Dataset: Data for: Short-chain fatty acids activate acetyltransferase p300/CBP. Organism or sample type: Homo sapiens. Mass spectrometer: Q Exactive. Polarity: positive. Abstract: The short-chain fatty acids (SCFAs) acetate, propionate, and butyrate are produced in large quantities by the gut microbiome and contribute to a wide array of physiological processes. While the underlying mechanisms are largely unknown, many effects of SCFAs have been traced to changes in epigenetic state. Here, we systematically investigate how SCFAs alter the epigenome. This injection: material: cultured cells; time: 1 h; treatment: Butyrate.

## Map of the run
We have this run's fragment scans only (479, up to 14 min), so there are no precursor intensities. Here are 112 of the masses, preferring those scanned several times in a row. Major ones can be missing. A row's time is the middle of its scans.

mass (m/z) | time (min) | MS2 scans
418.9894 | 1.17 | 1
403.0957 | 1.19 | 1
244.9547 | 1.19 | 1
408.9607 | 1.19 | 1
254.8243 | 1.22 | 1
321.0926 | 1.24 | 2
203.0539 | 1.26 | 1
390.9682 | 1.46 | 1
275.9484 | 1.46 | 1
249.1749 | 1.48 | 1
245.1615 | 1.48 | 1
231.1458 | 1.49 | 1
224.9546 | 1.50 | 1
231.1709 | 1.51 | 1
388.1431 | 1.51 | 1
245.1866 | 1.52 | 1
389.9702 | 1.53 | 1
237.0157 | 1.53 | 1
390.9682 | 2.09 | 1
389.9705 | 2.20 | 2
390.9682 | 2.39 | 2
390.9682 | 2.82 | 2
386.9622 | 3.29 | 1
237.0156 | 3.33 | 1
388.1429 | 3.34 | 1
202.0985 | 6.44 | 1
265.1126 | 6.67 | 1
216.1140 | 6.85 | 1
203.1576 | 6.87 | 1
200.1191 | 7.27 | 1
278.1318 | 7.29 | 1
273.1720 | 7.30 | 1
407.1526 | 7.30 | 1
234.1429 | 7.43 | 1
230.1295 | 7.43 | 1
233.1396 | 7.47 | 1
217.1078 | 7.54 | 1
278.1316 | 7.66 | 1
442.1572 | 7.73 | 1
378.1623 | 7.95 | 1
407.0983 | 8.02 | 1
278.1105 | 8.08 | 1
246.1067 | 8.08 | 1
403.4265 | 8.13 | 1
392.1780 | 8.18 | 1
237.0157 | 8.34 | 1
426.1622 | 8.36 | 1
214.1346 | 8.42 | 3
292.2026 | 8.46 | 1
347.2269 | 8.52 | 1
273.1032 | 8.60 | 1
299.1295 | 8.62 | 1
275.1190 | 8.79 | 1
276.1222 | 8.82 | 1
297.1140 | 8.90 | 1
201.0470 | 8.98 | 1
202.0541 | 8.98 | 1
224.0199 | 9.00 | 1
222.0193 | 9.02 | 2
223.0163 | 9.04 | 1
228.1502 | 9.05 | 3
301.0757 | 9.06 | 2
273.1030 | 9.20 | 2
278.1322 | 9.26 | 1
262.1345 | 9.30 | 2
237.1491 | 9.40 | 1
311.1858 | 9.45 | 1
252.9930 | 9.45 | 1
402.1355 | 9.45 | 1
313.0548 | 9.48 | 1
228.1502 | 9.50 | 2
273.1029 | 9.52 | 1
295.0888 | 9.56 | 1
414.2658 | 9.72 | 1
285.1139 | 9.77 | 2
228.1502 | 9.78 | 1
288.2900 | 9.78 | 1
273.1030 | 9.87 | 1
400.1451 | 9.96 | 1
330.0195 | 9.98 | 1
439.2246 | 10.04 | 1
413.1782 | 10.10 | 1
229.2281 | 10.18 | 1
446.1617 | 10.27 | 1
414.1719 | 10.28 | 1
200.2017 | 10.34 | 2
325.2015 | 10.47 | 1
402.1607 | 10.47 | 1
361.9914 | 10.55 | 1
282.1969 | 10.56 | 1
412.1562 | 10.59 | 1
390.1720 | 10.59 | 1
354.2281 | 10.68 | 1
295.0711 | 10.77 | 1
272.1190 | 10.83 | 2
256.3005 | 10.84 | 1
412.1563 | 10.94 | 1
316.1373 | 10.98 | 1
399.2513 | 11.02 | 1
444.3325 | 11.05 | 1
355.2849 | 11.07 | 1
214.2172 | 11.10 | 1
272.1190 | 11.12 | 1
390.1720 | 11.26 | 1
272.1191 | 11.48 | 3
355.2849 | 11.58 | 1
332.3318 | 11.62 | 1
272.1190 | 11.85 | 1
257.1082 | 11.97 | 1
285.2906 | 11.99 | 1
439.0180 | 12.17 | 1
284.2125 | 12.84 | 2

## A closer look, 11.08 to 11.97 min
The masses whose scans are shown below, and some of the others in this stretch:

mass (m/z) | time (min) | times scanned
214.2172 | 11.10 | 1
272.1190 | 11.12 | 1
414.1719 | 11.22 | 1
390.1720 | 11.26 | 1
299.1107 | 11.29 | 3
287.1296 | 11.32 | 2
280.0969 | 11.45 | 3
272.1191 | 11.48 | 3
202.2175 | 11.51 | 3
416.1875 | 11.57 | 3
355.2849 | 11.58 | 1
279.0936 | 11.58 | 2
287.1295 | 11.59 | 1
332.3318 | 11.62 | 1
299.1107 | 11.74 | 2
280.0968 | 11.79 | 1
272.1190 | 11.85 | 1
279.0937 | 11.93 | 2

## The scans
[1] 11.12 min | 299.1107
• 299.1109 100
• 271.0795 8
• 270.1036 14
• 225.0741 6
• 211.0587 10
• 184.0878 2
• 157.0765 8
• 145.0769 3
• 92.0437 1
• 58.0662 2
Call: Ion formula C12H20NaO7+; adduct and structure open.

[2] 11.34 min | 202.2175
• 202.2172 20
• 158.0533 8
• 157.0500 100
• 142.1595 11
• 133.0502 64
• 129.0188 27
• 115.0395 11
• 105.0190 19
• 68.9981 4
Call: Ion formula probably C12H28NO+. This spectrum alone may not be enough to confirm it. Some main peaks are unassigned, so the spectrum may be mixed.

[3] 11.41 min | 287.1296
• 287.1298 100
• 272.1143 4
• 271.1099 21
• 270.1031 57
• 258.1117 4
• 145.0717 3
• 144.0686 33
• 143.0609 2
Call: Ion formula probably C18H15N4+. Estimated probability 0.67.
Peaks: 287.1298 = C18H15N4+ precursor | 270.1031 = C18H12N3+ | 144.0686 = C9H8N2+• | 143.0609 = C9H7N2+

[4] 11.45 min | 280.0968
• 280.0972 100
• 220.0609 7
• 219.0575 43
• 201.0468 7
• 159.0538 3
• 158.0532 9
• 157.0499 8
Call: Ion formula probably C18H16OP+. What was isolated is the M+1 isotope of that ion.

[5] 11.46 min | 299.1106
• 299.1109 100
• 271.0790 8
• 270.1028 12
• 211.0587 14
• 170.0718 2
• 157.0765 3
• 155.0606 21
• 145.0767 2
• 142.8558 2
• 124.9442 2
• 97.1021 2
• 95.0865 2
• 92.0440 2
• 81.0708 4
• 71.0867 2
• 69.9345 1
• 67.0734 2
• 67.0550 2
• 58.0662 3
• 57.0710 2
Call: Ion formula C12H20NaO7+; adduct and structure open.

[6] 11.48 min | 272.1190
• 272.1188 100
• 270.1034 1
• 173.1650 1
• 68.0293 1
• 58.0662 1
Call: Ion formula C18H14N3+; adduct and structure open. This scan alone may not settle the call.

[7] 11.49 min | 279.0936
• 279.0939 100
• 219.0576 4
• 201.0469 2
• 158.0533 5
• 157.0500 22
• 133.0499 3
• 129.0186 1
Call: Ion formula probably C18H16OP+.

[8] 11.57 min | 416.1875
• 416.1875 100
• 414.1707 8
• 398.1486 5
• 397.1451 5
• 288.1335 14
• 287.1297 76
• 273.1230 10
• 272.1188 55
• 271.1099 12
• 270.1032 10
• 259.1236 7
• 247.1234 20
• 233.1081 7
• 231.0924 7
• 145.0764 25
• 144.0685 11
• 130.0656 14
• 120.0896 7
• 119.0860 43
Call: Low-mass fragments fit 145.0764 C9H9N2+, 130.0656 C9H8N+, 119.0860 C9H11+. Commonly read as 130.0656 (indole methylene), though other structures fit. Formula: undetermined. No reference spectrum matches.

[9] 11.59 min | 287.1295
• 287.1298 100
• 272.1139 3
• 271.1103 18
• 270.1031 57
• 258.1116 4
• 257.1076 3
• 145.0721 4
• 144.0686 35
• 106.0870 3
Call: Ion formula probably C18H15N4+. Estimated probability 0.67.
Peaks: 287.1298 = C18H15N4+ precursor | 270.1031 = C18H12N3+ | 144.0686 = C9H8N2+•

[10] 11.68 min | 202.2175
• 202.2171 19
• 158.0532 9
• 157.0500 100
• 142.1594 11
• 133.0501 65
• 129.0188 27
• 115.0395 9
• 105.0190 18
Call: Ion formula probably C12H28NO+. This spectrum alone may not be enough to confirm it. Some main peaks are unassigned, so the spectrum may be mixed.

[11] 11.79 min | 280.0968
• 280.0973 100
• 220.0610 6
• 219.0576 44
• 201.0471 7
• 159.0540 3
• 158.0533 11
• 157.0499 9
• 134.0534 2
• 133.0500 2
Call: Ion formula probably C18H16OP+. What was isolated is the M+1 isotope of that ion.

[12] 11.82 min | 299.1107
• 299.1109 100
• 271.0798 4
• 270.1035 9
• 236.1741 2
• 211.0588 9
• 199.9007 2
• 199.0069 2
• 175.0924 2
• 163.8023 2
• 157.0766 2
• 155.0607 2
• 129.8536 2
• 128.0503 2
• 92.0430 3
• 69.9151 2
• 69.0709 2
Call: Ion formula C12H20NaO7+; adduct and structure open. This scan alone may not settle the call.

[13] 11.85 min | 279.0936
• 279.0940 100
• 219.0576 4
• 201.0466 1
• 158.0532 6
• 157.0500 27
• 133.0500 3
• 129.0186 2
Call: Ion formula probably C18H16OP+.

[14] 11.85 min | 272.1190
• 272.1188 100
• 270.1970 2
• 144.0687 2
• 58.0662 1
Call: Ion formula C18H14N3+; adduct and structure open. This scan alone may not settle the call.

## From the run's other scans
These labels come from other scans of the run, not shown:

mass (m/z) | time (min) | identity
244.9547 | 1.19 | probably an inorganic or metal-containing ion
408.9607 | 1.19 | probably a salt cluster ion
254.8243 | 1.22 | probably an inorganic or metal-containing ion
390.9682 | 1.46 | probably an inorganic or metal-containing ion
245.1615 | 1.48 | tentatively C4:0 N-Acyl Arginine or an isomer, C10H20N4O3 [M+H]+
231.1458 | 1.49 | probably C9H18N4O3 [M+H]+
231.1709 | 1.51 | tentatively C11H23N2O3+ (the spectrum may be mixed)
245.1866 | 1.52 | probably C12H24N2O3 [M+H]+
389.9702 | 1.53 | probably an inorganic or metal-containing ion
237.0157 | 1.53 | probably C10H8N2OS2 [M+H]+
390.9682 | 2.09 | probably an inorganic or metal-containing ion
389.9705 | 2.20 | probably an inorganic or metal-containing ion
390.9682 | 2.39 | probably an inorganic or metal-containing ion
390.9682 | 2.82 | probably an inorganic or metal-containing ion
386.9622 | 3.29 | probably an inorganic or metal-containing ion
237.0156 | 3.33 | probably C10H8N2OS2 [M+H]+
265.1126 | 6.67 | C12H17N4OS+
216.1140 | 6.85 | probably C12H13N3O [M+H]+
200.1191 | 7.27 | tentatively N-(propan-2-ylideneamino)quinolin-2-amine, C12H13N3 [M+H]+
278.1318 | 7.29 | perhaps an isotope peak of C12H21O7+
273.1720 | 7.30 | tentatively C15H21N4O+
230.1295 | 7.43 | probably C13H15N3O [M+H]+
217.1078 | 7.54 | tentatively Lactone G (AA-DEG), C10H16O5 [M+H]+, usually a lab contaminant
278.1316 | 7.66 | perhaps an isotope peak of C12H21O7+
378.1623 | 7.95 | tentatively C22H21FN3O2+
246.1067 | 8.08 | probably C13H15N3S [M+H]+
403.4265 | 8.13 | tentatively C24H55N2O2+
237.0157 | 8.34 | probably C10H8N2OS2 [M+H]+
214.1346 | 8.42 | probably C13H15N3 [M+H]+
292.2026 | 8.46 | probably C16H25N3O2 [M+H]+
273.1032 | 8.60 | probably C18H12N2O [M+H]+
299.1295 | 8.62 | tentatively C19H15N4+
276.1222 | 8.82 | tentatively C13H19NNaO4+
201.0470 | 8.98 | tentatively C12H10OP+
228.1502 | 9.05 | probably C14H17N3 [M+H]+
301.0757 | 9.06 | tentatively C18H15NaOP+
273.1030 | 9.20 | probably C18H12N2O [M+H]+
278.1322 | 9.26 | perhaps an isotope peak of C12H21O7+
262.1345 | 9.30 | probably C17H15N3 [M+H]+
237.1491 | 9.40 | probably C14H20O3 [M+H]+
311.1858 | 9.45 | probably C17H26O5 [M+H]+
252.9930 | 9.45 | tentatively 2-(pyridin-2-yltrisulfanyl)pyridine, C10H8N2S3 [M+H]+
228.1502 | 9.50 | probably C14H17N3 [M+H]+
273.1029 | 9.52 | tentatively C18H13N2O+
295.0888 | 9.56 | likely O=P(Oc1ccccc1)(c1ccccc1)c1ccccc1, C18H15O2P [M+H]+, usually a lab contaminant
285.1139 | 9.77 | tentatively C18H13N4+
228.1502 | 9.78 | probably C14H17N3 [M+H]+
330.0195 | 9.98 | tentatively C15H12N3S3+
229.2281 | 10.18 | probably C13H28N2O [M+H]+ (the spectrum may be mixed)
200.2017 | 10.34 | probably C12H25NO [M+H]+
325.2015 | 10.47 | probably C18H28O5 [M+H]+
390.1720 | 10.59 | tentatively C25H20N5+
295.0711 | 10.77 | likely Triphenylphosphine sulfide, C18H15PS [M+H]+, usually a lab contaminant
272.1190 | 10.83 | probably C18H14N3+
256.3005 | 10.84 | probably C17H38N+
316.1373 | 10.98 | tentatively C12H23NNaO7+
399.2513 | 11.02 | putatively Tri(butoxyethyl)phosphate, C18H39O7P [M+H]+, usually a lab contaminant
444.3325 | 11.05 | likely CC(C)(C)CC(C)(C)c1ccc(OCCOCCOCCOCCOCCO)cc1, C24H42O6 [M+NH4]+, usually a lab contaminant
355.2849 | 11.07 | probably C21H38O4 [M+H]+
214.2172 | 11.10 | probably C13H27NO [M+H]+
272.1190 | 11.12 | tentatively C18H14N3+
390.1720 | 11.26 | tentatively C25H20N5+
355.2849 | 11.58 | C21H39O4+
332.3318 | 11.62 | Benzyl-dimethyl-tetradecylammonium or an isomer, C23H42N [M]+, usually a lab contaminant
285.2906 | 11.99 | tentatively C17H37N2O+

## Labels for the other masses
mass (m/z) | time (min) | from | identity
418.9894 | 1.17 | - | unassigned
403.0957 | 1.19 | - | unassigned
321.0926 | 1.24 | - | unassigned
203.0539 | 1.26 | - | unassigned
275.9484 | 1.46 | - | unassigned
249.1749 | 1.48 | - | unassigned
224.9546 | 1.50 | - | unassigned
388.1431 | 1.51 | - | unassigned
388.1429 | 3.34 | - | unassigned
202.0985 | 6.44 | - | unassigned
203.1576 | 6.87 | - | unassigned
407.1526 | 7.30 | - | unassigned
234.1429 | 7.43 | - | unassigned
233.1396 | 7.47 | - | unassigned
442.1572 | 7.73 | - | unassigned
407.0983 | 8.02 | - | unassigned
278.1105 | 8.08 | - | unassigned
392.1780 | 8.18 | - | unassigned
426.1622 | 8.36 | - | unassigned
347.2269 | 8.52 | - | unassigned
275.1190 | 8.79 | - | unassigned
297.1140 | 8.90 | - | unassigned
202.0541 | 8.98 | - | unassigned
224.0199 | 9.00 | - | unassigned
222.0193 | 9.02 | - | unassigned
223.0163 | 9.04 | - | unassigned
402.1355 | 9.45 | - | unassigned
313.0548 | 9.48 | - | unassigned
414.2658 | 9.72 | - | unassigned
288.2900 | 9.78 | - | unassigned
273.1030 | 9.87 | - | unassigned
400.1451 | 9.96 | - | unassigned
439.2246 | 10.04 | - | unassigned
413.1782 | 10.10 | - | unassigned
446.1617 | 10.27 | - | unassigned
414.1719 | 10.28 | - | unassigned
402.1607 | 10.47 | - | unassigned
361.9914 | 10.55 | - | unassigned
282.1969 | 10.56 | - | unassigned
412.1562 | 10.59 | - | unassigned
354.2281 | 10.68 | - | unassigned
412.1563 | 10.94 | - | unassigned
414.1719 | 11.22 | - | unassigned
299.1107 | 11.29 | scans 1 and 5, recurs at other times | probably C12H20NaO7+ (perhaps background, or a peak's tail)
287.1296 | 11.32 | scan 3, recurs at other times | tentatively C18H15N4+ (perhaps background, or a peak's tail)
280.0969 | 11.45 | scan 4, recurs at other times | perhaps an isotope peak of C18H16OP+ (perhaps background, or a peak's tail)
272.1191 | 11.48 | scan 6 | probably C18H14N3+
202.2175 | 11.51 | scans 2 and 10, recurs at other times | tentatively C12H28NO+ (the spectrum may be mixed) (perhaps background, or a peak's tail)
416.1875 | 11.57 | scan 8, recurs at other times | unassigned (perhaps background, or a peak's tail)
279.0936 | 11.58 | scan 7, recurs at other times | tentatively C18H16OP+ (perhaps background, or a peak's tail)
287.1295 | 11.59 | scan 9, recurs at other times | tentatively C18H15N4+ (perhaps background, or a peak's tail)
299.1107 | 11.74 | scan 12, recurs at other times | probably C12H20NaO7+ (perhaps background, or a peak's tail)
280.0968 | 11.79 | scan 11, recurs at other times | perhaps an isotope peak of C18H16OP+ (perhaps background, or a peak's tail)
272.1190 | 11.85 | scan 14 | probably C18H14N3+
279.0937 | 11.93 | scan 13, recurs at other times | tentatively C18H16OP+ (perhaps background, or a peak's tail)
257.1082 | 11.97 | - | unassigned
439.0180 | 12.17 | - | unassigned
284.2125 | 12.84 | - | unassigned